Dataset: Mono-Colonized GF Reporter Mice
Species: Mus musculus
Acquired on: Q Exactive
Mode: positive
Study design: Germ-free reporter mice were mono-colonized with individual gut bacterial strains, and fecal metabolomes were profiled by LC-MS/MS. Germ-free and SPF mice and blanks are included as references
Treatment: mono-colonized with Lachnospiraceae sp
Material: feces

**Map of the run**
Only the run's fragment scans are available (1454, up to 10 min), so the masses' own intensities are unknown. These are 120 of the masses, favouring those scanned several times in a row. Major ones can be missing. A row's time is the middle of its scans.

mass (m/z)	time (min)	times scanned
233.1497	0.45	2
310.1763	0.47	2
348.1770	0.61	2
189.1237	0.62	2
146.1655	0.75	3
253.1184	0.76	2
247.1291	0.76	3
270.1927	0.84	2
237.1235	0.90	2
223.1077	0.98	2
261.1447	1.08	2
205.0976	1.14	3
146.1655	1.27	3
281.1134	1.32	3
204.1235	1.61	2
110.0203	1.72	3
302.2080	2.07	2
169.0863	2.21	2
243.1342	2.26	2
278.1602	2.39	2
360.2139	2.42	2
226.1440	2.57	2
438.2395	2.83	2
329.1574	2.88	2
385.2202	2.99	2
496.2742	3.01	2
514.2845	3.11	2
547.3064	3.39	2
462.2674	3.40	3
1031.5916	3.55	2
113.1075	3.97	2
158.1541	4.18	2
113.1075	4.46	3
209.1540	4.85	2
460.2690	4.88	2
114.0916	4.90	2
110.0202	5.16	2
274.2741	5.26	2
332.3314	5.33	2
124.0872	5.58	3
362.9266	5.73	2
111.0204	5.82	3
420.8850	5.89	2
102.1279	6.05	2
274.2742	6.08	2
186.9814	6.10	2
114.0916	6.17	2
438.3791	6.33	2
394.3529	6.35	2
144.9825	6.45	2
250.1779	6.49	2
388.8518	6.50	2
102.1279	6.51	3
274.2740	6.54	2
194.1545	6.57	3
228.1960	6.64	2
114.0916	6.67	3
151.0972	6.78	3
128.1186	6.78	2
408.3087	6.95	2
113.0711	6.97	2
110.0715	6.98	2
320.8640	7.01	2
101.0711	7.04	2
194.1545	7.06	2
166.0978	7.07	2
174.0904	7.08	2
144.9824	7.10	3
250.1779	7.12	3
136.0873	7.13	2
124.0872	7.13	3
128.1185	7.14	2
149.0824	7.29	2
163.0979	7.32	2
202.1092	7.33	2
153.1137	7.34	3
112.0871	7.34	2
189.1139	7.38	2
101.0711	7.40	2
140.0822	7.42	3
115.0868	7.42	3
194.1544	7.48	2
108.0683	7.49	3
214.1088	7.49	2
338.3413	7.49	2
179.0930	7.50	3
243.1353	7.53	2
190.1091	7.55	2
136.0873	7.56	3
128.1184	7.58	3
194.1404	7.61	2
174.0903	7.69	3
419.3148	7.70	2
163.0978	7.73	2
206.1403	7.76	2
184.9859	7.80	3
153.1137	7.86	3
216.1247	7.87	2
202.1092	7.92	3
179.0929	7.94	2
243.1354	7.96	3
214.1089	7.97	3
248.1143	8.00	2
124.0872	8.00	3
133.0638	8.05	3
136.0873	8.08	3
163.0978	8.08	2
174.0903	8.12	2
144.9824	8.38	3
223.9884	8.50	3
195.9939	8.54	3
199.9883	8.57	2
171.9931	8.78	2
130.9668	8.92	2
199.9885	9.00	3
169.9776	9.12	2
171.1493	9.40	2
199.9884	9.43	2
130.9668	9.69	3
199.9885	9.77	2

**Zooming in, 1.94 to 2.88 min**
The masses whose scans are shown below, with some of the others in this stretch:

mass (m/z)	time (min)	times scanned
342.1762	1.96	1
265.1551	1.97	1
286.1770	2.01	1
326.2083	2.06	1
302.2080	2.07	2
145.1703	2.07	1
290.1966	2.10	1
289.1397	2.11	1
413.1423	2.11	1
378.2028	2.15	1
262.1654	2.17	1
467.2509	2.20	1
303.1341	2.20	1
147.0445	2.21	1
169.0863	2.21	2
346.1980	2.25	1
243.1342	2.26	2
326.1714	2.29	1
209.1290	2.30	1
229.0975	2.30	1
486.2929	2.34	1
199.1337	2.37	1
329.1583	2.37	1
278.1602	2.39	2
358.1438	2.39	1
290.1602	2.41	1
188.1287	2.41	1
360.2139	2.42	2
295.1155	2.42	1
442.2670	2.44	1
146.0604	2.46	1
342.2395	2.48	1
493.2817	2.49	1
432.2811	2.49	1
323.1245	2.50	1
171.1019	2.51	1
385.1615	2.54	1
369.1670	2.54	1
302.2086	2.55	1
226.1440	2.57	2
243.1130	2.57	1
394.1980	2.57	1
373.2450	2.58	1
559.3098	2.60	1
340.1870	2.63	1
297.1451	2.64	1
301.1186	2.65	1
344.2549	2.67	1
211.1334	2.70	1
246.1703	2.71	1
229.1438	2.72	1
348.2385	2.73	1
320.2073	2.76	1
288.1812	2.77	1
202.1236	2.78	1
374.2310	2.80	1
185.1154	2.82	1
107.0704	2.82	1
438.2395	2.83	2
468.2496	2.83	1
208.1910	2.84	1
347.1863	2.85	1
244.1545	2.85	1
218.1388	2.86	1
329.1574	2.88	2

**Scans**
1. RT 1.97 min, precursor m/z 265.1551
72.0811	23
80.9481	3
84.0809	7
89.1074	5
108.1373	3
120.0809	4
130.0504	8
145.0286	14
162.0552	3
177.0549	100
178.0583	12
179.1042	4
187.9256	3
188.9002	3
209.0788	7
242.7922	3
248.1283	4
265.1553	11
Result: Feruloylputrescine, COc1cc(C=CC(=O)NCCCCN)ccc1O; C14H20N2O3, [M+H]+. No standard was run. Class: Cinnamic acids and derivatives.
Possible structures for C14H20N2O3 [M+H]+ (probability): Feruloylputrescine, COc1cc(C=CC(=O)NCCCCN)ccc1O 95% | other 5%
Peaks: m/z 265.1553 precursor | m/z 248.1283 C14H18NO3+ (NH3 lost) | m/z 177.0549 C10H9O3+ feruloyl acylium | m/z 145.0286 C9H5O2+ | m/z 130.0504 C5H8NO3+ (C9H13N lost) | m/z 120.0809 C8H10N+ (C6H11NO3 lost) | m/z 89.1074 C4H13N2+ (C10H8O3 lost) | m/z 84.0809 C5H10N+ (C9H11NO3 lost) | m/z 72.0811 C4H10N+ (C10H11NO3 lost)

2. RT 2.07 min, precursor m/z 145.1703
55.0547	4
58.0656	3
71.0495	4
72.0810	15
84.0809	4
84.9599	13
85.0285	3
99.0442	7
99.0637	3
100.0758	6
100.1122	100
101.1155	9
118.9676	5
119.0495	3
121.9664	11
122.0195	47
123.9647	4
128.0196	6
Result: Likely formula C8H20N2 ([M+H]+, ion C8H21N2+). Class: Organonitrogen compounds.
Peaks: m/z 100.1122 C6H14N+ (C2H7N lost) | m/z 72.0810 C4H10N+ (C4H11N lost)

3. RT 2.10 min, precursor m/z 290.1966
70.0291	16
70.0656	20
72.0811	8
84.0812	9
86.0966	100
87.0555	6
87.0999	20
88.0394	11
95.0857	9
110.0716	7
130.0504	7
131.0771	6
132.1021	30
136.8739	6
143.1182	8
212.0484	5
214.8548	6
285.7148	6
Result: Composition C14H28NO5+; not identified further. Class: Carboxylic acids and derivatives.
Peaks: m/z 132.1021 C6H14NO2+ (C8H14O3 lost) | m/z 130.0504 C5H8NO3+ (C9H20O2 lost) | m/z 95.0857 C7H11+ (C7H17NO5 lost) | m/z 88.0394 C3H6NO2+ | m/z 86.0966 C5H12N+ | m/z 84.0812 C5H10N+ | m/z 72.0811 C4H10N+ | m/z 70.0656 C4H8N+ | m/z 70.0291 C3H4NO+

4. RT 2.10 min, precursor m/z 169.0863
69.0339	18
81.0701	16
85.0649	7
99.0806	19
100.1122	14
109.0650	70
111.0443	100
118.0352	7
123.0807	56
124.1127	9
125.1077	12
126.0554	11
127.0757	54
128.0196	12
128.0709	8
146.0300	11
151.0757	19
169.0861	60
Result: Composition C9H13O3+; not identified further.
Possible structures for C9H12O3 [M+H]+ (probability): 3-methyl-2-(3-oxobutyl)-2H-furan-5-one, CC(=O)CCC1OC(=O)C=C1C 7% | Epoxyoxophorone, CC1(C)CC(=O)C2OC2(C)C1=O 4% | 2-(3-oxobutyl)cyclopentane-1,3-dione, CC(=O)CCC1C(=O)CCC1=O 3% | CC(=O)CCC1=C(C)COC1=O (in silico) 3% | other 83%
Peaks: m/z 169.0861 precursor | m/z 151.0757 C9H11O2+ (H2O lost) | m/z 127.0757 C7H11O2+ (C2H2O lost) | m/z 123.0807 C8H11O+ (CH2O2 lost) | m/z 111.0443 C6H7O2+ (C3H6O lost) | m/z 109.0650 C7H9O+ (C2H4O2 lost) | m/z 99.0806 C6H11O+ (C3H2O2 lost) | m/z 85.0649 C5H9O+ (C4H4O2 lost) | m/z 81.0701 C6H9+ (C3H4O3 lost) | m/z 69.0339 C4H5O+ (C5H8O2 lost)

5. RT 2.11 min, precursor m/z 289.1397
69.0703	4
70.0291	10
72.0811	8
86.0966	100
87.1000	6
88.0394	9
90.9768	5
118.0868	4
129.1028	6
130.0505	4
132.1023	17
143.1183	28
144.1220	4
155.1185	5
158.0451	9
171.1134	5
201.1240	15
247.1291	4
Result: Likely formula C12H20N2O6 ([M+H]+, ion C12H21N2O6+). Class: Carboxylic acids and derivatives.
Peaks: m/z 247.1291 C10H19N2O5+ (C2H2O lost) | m/z 201.1240 C9H17N2O3+ (C3H4O3 lost) | m/z 171.1134 C8H15N2O2+ (C4H6O4 lost) | m/z 158.0451 C6H8NO4+ (C6H13NO2 lost) | m/z 155.1185 C8H15N2O+ (C4H6O5 lost) | m/z 143.1183 C7H15N2O+ (C5H6O5 lost) | m/z 132.1023 C6H14NO2+ (C6H7NO4 lost) | m/z 130.0505 C5H8NO3+ (C7H13NO3 lost) | m/z 129.1028 C6H13N2O+ (C6H8O5 lost) | m/z 118.0868 C5H12NO2+ (C7H9NO4 lost) | m/z 88.0394 C3H6NO2+ | m/z 86.0966 C5H12N+ | m/z 72.0811 C4H10N+ | m/z 70.0291 C3H4NO+

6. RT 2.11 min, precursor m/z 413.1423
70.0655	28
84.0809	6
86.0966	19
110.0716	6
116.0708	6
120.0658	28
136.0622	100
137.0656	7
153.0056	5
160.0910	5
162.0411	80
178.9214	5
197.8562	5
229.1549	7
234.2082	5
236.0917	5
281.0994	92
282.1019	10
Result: C15H20N6O8, [M+H]+: N6-Threonylcarbamoyladenosine or an isomer (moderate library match). C1(O)C(CO)OC(n2cnc3c(NC(=O)NC(C(=O)O)C(C)O)ncnc32)C1O. Compound class: Nucleosides, nucleotides, and analogues / Purine nucleosides.
Peaks: m/z 281.0994 C10H13N6O4+ (C5H8O4 lost) | m/z 162.0411 C6H4N5O+ | m/z 136.0622 C5H6N5+ | m/z 120.0658 C4H10NO3+

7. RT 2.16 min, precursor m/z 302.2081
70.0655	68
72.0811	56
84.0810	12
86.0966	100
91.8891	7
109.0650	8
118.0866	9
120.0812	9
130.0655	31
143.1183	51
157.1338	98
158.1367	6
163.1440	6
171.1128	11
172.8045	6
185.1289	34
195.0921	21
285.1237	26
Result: Likely formula C14H27N3O4 ([M+H]+, ion C14H28N3O4+).
Peaks: m/z 185.1289 C9H17N2O2+ (C5H11NO2 lost) | m/z 171.1128 C8H15N2O2+ (C6H13NO2 lost) | m/z 163.1440 C7H19N2O2+ (C7H9NO2 lost) | m/z 157.1338 C8H17N2O+ (C6H11NO3 lost) | m/z 143.1183 C7H15N2O+ (C7H13NO3 lost) | m/z 130.0655 C9H8N+ | m/z 120.0812 C8H10N+ | m/z 118.0866 C5H12NO2+ (C9H16N2O2 lost) | m/z 109.0650 C7H9O+ (C7H19N3O3 lost) | m/z 86.0966 C5H12N+ | m/z 84.0810 C5H10N+ | m/z 72.0811 C4H10N+ | m/z 70.0655 C4H8N+

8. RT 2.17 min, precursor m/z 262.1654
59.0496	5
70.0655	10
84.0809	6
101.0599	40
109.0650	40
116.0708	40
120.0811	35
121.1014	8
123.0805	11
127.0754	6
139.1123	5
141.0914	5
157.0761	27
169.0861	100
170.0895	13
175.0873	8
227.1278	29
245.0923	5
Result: Composition C12H24NO5+; not identified further.
Peaks: m/z 227.1278 C12H19O4+ (H2O + NH3 lost) | m/z 169.0861 C9H13O3+ | m/z 141.0914 C8H13O2+ (C4H11NO3 lost) | m/z 139.1123 C9H15O+ (C3H9NO4 lost) | m/z 127.0754 C7H11O2+ (C5H13NO3 lost) | m/z 123.0805 C8H11O+ | m/z 121.1014 C9H13+ | m/z 109.0650 C7H9O+ | m/z 101.0599 C5H9O2+ (C7H15NO3 lost) | m/z 59.0496 C3H7O+

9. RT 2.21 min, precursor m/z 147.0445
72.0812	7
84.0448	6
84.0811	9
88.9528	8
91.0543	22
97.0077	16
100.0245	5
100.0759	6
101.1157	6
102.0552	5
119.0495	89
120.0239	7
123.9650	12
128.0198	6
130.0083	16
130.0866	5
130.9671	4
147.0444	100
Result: Composition C9H7O2+; not identified further.
Peaks: m/z 147.0444 precursor | m/z 119.0495 C8H7O+ (CO lost) | m/z 91.0543 C7H7+ (C2O2 lost)

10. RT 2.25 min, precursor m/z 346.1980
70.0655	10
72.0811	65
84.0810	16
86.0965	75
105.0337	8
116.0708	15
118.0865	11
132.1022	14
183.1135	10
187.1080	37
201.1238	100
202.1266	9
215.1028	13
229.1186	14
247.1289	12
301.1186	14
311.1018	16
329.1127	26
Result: Likely formula C15H27N3O6 ([M+H]+, ion C15H28N3O6+).
Peaks: m/z 247.1289 C10H19N2O5+ (C5H9NO lost) | m/z 229.1186 C10H17N2O4+ (C5H11NO2 lost) | m/z 215.1028 C9H15N2O4+ (C6H13NO2 lost) | m/z 201.1238 C9H17N2O3+ (C6H11NO3 lost) | m/z 187.1080 C8H15N2O3+ (C7H13NO3 lost) | m/z 183.1135 C9H15N2O2+ (C6H13NO4 lost) | m/z 132.1022 C6H14NO2+ | m/z 118.0865 C5H12NO2+ | m/z 116.0708 C5H10NO2+ | m/z 105.0337 C7H5O+ | m/z 86.0965 C5H12N+ | m/z 84.0810 C5H10N+ | m/z 72.0811 C4H10N+ | m/z 70.0655 C4H8N+

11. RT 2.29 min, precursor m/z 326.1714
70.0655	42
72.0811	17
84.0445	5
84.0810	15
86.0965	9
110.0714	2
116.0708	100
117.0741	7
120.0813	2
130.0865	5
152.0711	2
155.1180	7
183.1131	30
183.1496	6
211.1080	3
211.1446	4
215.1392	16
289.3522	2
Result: Composition C15H24N3O5+; not identified further. Class: Carboxylic acids and derivatives.
Possible structures (probability): Glu-Val-Pro, CC(C)C(NC(=O)C(N)CCC(=O)O)C(=O)N1CCCC1C(=O)O as [M+H-H2O]+ 10% | CC(C)C(NC(=O)C1CCC(=O)N1)C(=O)N1CCCC1C(=O)O as [M+H]+ (in silico) 7% | other 83%
Peaks: m/z 215.1392 C10H19N2O3+ (C5H5NO2 lost) | m/z 211.1446 C11H19N2O2+ (C4H5NO3 lost) | m/z 183.1496 C10H19N2O+ (C5H5NO4 lost) | m/z 183.1131 C9H15N2O2+ (C6H9NO3 lost) | m/z 155.1180 C8H15N2O+ (C7H9NO4 lost) | m/z 130.0865 C6H12NO2+ (C9H12N2O3 lost) | m/z 116.0708 C5H10NO2+ | m/z 86.0965 C5H12N+ | m/z 84.0810 C5H10N+ | m/z 84.0445 C4H6NO+ | m/z 72.0811 C4H10N+ | m/z 70.0655 C4H8N+

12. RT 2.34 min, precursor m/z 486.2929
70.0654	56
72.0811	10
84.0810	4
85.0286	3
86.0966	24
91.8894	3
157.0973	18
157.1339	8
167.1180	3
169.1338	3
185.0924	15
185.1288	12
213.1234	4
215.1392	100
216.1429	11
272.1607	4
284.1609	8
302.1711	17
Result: Likely formula C22H39N5O7 ([M+H]+, ion C22H40N5O7+). Class: Polypeptides.
Possible structures for C22H39N5O7 [M+H]+ (probability): CC(C)CC(NC(=O)C(C)N)C(=O)NC(CO)C(=O)N1CCCC1C(=O)NC(C(=O)O)C(C)C (in silico) 6% | CC(C)CC(N)C(=O)NC(C)C(=O)NC(CO)C(=O)N1CCCC1C(=O)NC(C(=O)O)C(C)C (in silico) 6% | other 88%
Peaks: m/z 302.1711 C13H24N3O5+ (C9H16N2O2 lost) | m/z 284.1609 C13H22N3O4+ | m/z 215.1392 C10H19N2O3+ | m/z 185.1288 C9H17N2O2+ | m/z 185.0924 C8H13N2O3+ | m/z 157.1339 C8H17N2O+ | m/z 157.0973 C7H13N2O2+ | m/z 86.0966 C5H12N+ | m/z 72.0811 C4H10N+ | m/z 70.0654 C4H8N+

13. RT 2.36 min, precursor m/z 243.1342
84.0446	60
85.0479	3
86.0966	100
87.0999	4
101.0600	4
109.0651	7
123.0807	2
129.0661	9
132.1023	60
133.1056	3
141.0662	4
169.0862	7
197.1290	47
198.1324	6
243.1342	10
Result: Level 3: related to the [M+H]+ ion of Pyroglutamylvaline, CC(C)C(NC(=O)C1CCC(=O)N1)C(=O)O, with +CH2 (+14.0157 Da). Ion C11H19N2O4+, neutral C11H18N2O4. Suggests one more CH2 (methylated form or homolog). The formula is firmer than the structure.
Peaks: m/z 243.1342 precursor | m/z 197.1290 C10H17N2O2+ (CH2O2 lost) | m/z 132.1023 C6H14NO2+ (C5H5NO2 lost) | m/z 129.0661 C5H9N2O2+ (C6H10O2 lost) | m/z 86.0966 C5H12N+ (C6H7NO4 lost) | m/z 84.0446 C4H6NO+ (C7H13NO3 lost)

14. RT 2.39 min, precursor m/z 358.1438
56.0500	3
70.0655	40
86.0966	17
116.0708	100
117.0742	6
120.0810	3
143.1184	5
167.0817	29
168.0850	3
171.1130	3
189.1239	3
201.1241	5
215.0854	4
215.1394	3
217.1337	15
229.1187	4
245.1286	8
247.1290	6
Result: Likely formula C15H23N3O5S ([M+H]+, ion C15H24N3O5S+).
Possible structures (probability): CSCCC(NC(=O)C1CCC(=O)N1)C(=O)N1CCCC1C(=O)O as [M+H]+ (in silico) 20% | Glu-Met-Pro, CSCCC(NC(=O)C(N)CCC(=O)O)C(=O)N1CCCC1C(=O)O as [M+H-H2O]+ 5% | other 75%
Peaks: m/z 247.1290 C10H19N2O5+ (C5H5NS lost) | m/z 245.1286 C14H17N2O2+ | m/z 217.1337 C13H17N2O+ (C2H7NO4S lost) | m/z 215.0854 C9H15N2O2S+ (C6H9NO3 lost) | m/z 201.1241 C9H17N2O3+ (C6H7NO2S lost) | m/z 167.0817 C8H11N2O2+ (C7H13NO3S lost) | m/z 143.1184 C7H15N2O+ | m/z 116.0708 C5H10NO2+ | m/z 86.0966 C5H12N+ | m/z 70.0655 C4H8N+

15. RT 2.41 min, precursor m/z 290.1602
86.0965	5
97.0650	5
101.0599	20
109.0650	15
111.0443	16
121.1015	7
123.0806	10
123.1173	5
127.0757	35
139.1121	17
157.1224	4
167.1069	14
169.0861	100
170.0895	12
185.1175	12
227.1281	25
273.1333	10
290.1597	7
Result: Composition C13H24NO6+; not identified further.
Peaks: m/z 290.1597 precursor | m/z 273.1333 C13H21O6+ (NH3 lost) | m/z 227.1281 C12H19O4+ (CH5NO2 lost) | m/z 185.1175 C10H17O3+ (C3H7NO3 lost) | m/z 169.0861 C9H13O3+ (C4H11NO3 lost) | m/z 167.1069 C10H15O2+ (C3H9NO4 lost) | m/z 157.1224 C9H17O2+ (C4H7NO4 lost) | m/z 139.1121 C9H15O+ (C4H9NO5 lost) | m/z 127.0757 C7H11O2+ (C6H13NO4 lost) | m/z 123.1173 C9H15+ (C4H9NO6 lost) | m/z 123.0806 C8H11O+ (C5H13NO5 lost) | m/z 121.1015 C9H13+ (C4H11NO6 lost) | m/z 111.0443 C6H7O2+ (C7H17NO4 lost) | m/z 109.0650 C7H9O+ (C6H15NO5 lost) | m/z 101.0599 C5H9O2+ (C8H15NO4 lost) | m/z 97.0650 C6H9O+ (C7H15NO5 lost)

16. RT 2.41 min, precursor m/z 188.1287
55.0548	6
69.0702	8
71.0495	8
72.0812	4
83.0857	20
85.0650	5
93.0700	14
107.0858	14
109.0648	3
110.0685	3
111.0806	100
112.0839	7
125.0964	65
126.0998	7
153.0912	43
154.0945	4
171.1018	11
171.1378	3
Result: Composition C9H18NO3+; not identified further. Class: Lactones.
Peaks: m/z 171.1018 C9H15O3+ (NH3 lost) | m/z 153.0912 C9H13O2+ (H2O + NH3 lost) | m/z 125.0964 C8H13O+ (CH5NO2 lost) | m/z 111.0806 C7H11O+ (C2H7NO2 lost) | m/z 107.0858 C8H11+ | m/z 93.0700 C7H9+ | m/z 85.0650 C5H9O+ (C4H9NO2 lost) | m/z 83.0857 C6H11+ (C3H7NO3 lost) | m/z 71.0495 C4H7O+ (C5H11NO2 lost) | m/z 69.0702 C5H9+ (C4H9NO3 lost) | m/z 55.0548 C4H7+ (C5H11NO3 lost)

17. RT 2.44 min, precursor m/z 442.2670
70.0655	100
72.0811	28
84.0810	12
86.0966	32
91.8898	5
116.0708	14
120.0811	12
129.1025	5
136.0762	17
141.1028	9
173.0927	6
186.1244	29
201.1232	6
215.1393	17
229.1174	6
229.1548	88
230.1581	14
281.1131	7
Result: Likely formula C20H35N5O6 ([M+H]+, ion C20H36N5O6+).
Possible structures for C20H35N5O6 [M+H]+ (probability): CCC(C)C(NC(=O)C1CCCN1C(=O)C(NC(=O)C(N)CC(N)=O)C(C)C)C(=O)O (in silico) 10% | CC(C)CC(NC(=O)C1CCCN1C(=O)C(NC(=O)C(N)CC(N)=O)C(C)C)C(=O)O (in silico) 5% | other 85%
Peaks: m/z 281.1131 C13H17N2O5+ (C7H19N3O lost) | m/z 229.1548 C11H21N2O3+ | m/z 215.1393 C10H19N2O3+ | m/z 201.1232 C9H17N2O3+ | m/z 186.1244 C8H16N3O2+ | m/z 173.0927 C7H13N2O3+ | m/z 141.1028 C7H13N2O+ | m/z 136.0762 C8H10NO+ | m/z 129.1025 C6H13N2O+ | m/z 120.0811 C8H10N+ | m/z 116.0708 C5H10NO2+ | m/z 86.0966 C5H12N+ | m/z 84.0810 C5H10N+ | m/z 72.0811 C4H10N+ | m/z 70.0655 C4H8N+

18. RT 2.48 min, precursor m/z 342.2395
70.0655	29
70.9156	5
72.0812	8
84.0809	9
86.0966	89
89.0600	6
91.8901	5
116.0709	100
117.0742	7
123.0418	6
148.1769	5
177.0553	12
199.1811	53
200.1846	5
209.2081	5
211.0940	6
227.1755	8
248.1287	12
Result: [M+H]+ of C17H31N3O4; a weak lead is Ile-Ile-Pro, CCC(C)C(N)C(=O)NC(C(=O)N1CCCC1C(=O)O)C(C)CC or something close to it. Class: Carboxylic acids and derivatives.
Possible structures for C17H31N3O4 [M+H]+ (probability): Ile-Ile-Pro, CCC(C)C(N)C(=O)NC(C(=O)N1CCCC1C(=O)O)C(C)CC 25% | Ile-Leu-Pro, CCC(C)C(N)C(=O)NC(CC(C)C)C(=O)N1CCCC1C(=O)O 8% | Leu-Ile-Pro, CCC(C)C(NC(=O)C(N)CC(C)C)C(=O)N1CCCC1C(=O)O 5% | Leu-Leu-Pro, CC(C)CC(N)C(=O)NC(CC(C)C)C(=O)N1CCCC1C(=O)O 5% | other 57%
Peaks: m/z 227.1755 C12H23N2O2+ (C5H9NO2 lost) | m/z 199.1811 C11H23N2O+ (C6H9NO3 lost) | m/z 177.0553 C10H9O3+ | m/z 116.0709 C5H10NO2+ | m/z 86.0966 C5H12N+ | m/z 84.0809 C5H10N+ | m/z 72.0812 C4H10N+ | m/z 70.0655 C4H8N+

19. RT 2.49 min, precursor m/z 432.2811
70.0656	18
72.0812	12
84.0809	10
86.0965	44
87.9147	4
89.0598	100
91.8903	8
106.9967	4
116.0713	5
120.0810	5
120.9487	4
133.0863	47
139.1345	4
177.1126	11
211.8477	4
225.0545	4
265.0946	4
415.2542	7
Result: Composition C18H42NO10+; not identified further. Class: Organooxygen compounds.
Peaks: m/z 415.2542 C18H39O10+ (NH3 lost) | m/z 177.1126 C8H17O4+ | m/z 133.0863 C6H13O3+ | m/z 89.0598 C4H9O2+

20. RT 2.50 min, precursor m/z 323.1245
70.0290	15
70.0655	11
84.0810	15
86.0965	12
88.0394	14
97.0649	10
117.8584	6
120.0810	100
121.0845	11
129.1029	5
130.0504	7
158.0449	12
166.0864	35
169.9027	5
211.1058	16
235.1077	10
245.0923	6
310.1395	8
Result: Likely formula C15H18N2O6 ([M+H]+, ion C15H19N2O6+). Class: Carboxylic acids and derivatives.
Possible structures for C15H18N2O6 [M+H]+ (probability): CC(=O)NC(CC(=O)O)C(=O)NC(Cc1ccccc1)C(=O)O (in silico) 21% | other 79%
Peaks: m/z 245.0923 C13H13N2O3+ (C2H6O3 lost) | m/z 235.1077 C12H15N2O3+ (C3H4O3 lost) | m/z 166.0864 C9H12NO2+ (C6H7NO4 lost) | m/z 158.0449 C6H8NO4+ (C9H11NO2 lost) | m/z 130.0504 C5H8NO3+ (C10H11NO3 lost) | m/z 129.1029 C6H13N2O+ (C9H6O5 lost) | m/z 120.0810 C8H10N+ | m/z 97.0649 C6H9O+ | m/z 88.0394 C3H6NO2+ | m/z 86.0965 C5H12N+ | m/z 84.0810 C5H10N+ | m/z 70.0655 C4H8N+ | m/z 70.0290 C3H4NO+

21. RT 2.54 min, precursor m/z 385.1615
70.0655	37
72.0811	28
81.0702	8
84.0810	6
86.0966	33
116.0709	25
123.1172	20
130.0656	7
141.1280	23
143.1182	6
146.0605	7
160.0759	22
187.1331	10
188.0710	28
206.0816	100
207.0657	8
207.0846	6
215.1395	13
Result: Likely formula C17H21NO8 ([M+NH4]+, ion C17H25N2O8+).
Peaks: m/z 215.1395 C10H19N2O3+ (C7H6O5 lost) | m/z 207.0657 C11H11O4+ (C6H14N2O4 lost) | m/z 206.0816 C11H12NO3+ (C6H13NO5 lost) | m/z 188.0710 C11H10NO2+ (C6H15NO6 lost) | m/z 187.1331 C10H19O3+ (C7H6N2O5 lost) | m/z 160.0759 C10H10NO+ | m/z 146.0605 C9H8NO+ | m/z 143.1182 C7H15N2O+ | m/z 141.1280 C9H17O+ | m/z 130.0656 C9H8N+ | m/z 123.1172 C9H15+ | m/z 116.0709 C5H10NO2+ | m/z 86.0966 C5H12N+ | m/z 84.0810 C5H10N+ | m/z 81.0702 C6H9+ | m/z 72.0811 C4H10N+ | m/z 70.0655 C4H8N+

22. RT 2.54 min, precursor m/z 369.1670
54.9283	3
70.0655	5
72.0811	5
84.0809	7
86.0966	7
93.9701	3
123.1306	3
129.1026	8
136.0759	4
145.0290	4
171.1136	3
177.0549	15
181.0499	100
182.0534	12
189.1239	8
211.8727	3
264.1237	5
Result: Likely formula C17H24N2O7 ([M+H]+, ion C17H25N2O7+). Class: Carboxylic acids and derivatives.
Possible structures for C17H24N2O7 [M+H]+ (probability): COc1cc(C(=O)NCCCCC(NC(C)=O)C(=O)O)cc(OC)c1O (in silico) 21% | other 79%
Peaks: m/z 264.1237 C14H18NO4+ (C3H7NO3 lost) | m/z 189.1239 C8H17N2O3+ (C9H8O4 lost) | m/z 181.0499 C9H9O4+ (C8H16N2O3 lost) | m/z 177.0549 C10H9O3+ (C7H16N2O4 lost) | m/z 145.0290 C9H5O2+ | m/z 136.0759 C8H10NO+ | m/z 129.1026 C6H13N2O+ | m/z 86.0966 C5H12N+ | m/z 84.0809 C5H10N+ | m/z 72.0811 C4H10N+ | m/z 70.0655 C4H8N+

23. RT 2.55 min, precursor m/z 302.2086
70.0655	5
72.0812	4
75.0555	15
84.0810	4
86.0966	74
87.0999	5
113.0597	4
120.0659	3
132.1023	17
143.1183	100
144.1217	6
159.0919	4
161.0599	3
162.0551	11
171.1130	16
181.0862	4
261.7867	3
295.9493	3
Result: Likely formula C14H27N3O4 ([M+H]+, ion C14H28N3O4+).
Possible structures for C14H27N3O4 [M+H]+ (probability): Gly-Ile-Ile, CCC(C)C(NC(=O)C(NC(=O)CN)C(C)CC)C(=O)O 17% | Gly-Leu-Ile, CCC(C)C(NC(=O)C(CC(C)C)NC(=O)CN)C(=O)O 5% | Gly-Ile-Leu, CCC(C)C(NC(=O)CN)C(=O)NC(CC(C)C)C(=O)O 4% | other 74%
Peaks: m/z 171.1130 C8H15N2O2+ (C6H13NO2 lost) | m/z 162.0551 C9H8NO2+ | m/z 143.1183 C7H15N2O+ (C7H13NO3 lost) | m/z 132.1023 C6H14NO2+ (C8H14N2O2 lost) | m/z 86.0966 C5H12N+ | m/z 84.0810 C5H10N+ | m/z 75.0555 C2H7N2O+ | m/z 72.0812 C4H10N+ | m/z 70.0655 C4H8N+

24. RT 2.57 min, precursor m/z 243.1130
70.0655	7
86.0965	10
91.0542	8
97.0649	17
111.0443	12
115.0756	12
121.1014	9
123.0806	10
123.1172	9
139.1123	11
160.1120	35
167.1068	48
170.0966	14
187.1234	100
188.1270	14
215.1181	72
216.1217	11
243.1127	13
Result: Best ion formula, uncertain: C14H15N2O2+.
Peaks: m/z 243.1127 precursor | m/z 215.1181 C13H15N2O+ (CO lost) | m/z 187.1234 C12H15N2+ (C2O2 lost) | m/z 170.0966 C12H12N+ (C2H3NO2 lost) | m/z 160.1120 C11H14N+ (C3HNO2 lost) | m/z 123.0806 C8H11O+ (C6H4N2O lost) | m/z 115.0756 C6H11O2+ (C8H4N2 lost) | m/z 111.0443 C6H7O2+ (C8H8N2 lost) | m/z 97.0649 C6H9O+ (C8H6N2O lost) | m/z 91.0542 C7H7+ (C7H8N2O2 lost) | m/z 70.0655 C4H8N+ (C10H7NO2 lost)

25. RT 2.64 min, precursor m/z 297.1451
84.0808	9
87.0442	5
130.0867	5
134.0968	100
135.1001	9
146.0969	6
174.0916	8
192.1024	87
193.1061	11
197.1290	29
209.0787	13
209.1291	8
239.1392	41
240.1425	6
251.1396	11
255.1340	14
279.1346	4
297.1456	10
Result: Likely formula C14H20N2O5 ([M+H]+, ion C14H21N2O5+). Class: Carboxylic acids and derivatives.
Possible structures for C14H20N2O5 [M+H]+ (probability): CC(=O)NC(CCCCn1cccc1C(=O)CO)C(=O)O (in silico) 11% | CC(=O)NC(CCCCn1c(C=O)ccc1CO)C(=O)O (in silico) 3% | other 86%
Peaks: m/z 297.1456 precursor | m/z 279.1346 C14H19N2O4+ (H2O lost) | m/z 255.1340 C12H19N2O4+ (C2H2O lost) | m/z 251.1396 C13H19N2O3+ (CH2O2 lost) | m/z 239.1392 C12H19N2O3+ (C2H2O2 lost) | m/z 209.1291 C11H17N2O2+ (C3H4O3 lost) | m/z 197.1290 C10H17N2O2+ (C4H4O3 lost) | m/z 192.1024 C11H14NO2+ (C3H7NO3 lost) | m/z 174.0916 C11H12NO+ (C3H9NO4 lost) | m/z 146.0969 C10H12N+ (C4H9NO5 lost) | m/z 134.0968 C9H12N+ (C5H9NO5 lost) | m/z 130.0867 C6H12NO2+ (C8H9NO3 lost) | m/z 87.0442 C4H7O2+ | m/z 84.0808 C5H10N+

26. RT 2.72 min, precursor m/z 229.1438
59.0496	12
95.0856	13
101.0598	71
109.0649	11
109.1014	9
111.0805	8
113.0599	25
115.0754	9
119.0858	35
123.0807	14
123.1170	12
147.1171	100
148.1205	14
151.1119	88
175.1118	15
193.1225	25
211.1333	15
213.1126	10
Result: Likely formula C12H20O4 ([M+H]+, ion C12H21O4+).
Peaks: m/z 213.1126 C11H17O4+ (CH4 lost) | m/z 211.1333 C12H19O3+ (H2O lost) | m/z 193.1225 C12H17O2+ (2 H2O lost) | m/z 175.1118 C12H15O+ (3 H2O lost) | m/z 151.1119 C10H15O+ (C2H6O3 lost) | m/z 147.1171 C11H15+ | m/z 123.1170 C9H15+ (C3H6O4 lost) | m/z 123.0807 C8H11O+ (C4H10O3 lost) | m/z 119.0858 C9H11+ | m/z 115.0754 C6H11O2+ (C6H10O2 lost) | m/z 113.0599 C6H9O2+ (C6H12O2 lost) | m/z 111.0805 C7H11O+ (C5H10O3 lost) | m/z 109.1014 C8H13+ (C4H8O4 lost) | m/z 109.0649 C7H9O+ (C5H12O3 lost) | m/z 101.0598 C5H9O2+ (C7H12O2 lost) | m/z 95.0856 C7H11+ (C5H10O4 lost) | m/z 59.0496 C3H7O+ (C9H14O3 lost)

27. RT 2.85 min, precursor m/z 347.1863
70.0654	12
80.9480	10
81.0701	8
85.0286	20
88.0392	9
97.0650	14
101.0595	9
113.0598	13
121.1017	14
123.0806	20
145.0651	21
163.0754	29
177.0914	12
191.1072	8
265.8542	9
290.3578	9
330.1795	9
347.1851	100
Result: By mass alone: 123.0806 C8H11O+, 121.1017 C9H13+, 113.0598 C6H9O2+, 97.0650 C6H9O+, 88.0392 C3H6NO2+, 85.0286 C4H5O2+, 81.0701 C6H9+, 70.0654 C4H8N+. Possible markers: 70.0654 (proline immonium).

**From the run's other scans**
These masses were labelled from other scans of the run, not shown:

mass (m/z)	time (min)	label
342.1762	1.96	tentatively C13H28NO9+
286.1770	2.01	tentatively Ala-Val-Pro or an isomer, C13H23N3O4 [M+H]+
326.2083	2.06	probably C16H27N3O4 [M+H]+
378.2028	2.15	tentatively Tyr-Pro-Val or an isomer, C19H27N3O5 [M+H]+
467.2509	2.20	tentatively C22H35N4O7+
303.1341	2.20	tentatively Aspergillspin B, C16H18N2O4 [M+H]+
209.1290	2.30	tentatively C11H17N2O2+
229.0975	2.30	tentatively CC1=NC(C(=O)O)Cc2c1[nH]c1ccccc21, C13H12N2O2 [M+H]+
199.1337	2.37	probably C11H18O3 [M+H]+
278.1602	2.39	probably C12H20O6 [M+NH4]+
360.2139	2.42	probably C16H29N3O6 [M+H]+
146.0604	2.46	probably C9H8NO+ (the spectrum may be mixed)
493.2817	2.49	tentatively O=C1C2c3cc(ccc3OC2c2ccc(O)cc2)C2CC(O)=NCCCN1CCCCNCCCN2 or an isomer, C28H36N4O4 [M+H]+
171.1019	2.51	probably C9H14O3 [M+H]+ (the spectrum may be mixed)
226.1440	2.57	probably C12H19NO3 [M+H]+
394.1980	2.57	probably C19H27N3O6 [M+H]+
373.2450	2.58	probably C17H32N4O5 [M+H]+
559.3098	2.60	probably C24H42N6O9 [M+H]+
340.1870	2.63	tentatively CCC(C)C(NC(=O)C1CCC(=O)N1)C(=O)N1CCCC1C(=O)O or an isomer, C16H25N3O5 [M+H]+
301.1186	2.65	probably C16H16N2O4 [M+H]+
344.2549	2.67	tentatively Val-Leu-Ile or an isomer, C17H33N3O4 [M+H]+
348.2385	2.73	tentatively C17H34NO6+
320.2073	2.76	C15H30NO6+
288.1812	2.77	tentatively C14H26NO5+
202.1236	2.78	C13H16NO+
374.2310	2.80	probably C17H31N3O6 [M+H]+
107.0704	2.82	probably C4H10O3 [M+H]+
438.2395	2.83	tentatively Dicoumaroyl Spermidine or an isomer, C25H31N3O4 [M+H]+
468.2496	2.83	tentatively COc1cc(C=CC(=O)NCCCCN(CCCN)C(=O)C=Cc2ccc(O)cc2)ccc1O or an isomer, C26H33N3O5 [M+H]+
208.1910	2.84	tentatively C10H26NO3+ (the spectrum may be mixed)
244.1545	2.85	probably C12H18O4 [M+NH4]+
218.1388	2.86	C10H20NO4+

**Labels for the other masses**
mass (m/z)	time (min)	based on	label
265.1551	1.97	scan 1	Feruloylputrescine, C14H20N2O3 [M+H]+
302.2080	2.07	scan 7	probably C14H27N3O4 [M+H]+
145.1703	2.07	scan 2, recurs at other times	probably C8H20N2 [M+H]+ (perhaps background, or a peak's tail)
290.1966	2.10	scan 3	C14H28NO5+
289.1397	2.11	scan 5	probably C12H20N2O6 [M+H]+
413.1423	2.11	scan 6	tentatively N6-Threonylcarbamoyladenosine or an isomer, C15H20N6O8 [M+H]+
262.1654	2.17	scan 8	C12H24NO5+
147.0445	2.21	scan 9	C9H7O2+
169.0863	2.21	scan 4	C9H13O3+
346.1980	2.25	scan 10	probably C15H27N3O6 [M+H]+
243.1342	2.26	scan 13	probably C11H18N2O4 [M+H]+
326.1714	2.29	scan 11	C15H24N3O5+
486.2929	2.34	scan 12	probably C22H39N5O7 [M+H]+
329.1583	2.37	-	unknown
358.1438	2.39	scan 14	probably C15H23N3O5S [M+H]+
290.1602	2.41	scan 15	C13H24NO6+
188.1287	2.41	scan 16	C9H18NO3+
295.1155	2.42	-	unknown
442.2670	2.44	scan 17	probably C20H35N5O6 [M+H]+
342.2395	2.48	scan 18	tentatively Ile-Ile-Pro or an isomer, C17H31N3O4 [M+H]+
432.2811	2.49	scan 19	C18H42NO10+
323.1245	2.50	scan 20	probably C15H18N2O6 [M+H]+
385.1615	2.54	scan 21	probably C17H21NO8 [M+NH4]+
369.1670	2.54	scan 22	probably C17H24N2O7 [M+H]+
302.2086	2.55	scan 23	probably C14H27N3O4 [M+H]+
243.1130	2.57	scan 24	tentatively C14H15N2O2+
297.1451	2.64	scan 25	probably C14H20N2O5 [M+H]+
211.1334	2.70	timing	probably [M+H-H2O]+ of the molecule that gives 229.1438 (C12H20O4)
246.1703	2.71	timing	probably [M+NH4]+ of the molecule that gives 229.1438 (C12H20O4)
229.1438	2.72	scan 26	probably C12H20O4 [M+H]+
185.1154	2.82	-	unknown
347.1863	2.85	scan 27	unknown
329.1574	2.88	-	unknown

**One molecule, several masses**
- At 2.72 min, 3 masses probably come from one molecule, C12H20O4: 229.1438 [M+H]+, 246.1703 [M+NH4]+ and 211.1334 [M+H-H2O]+.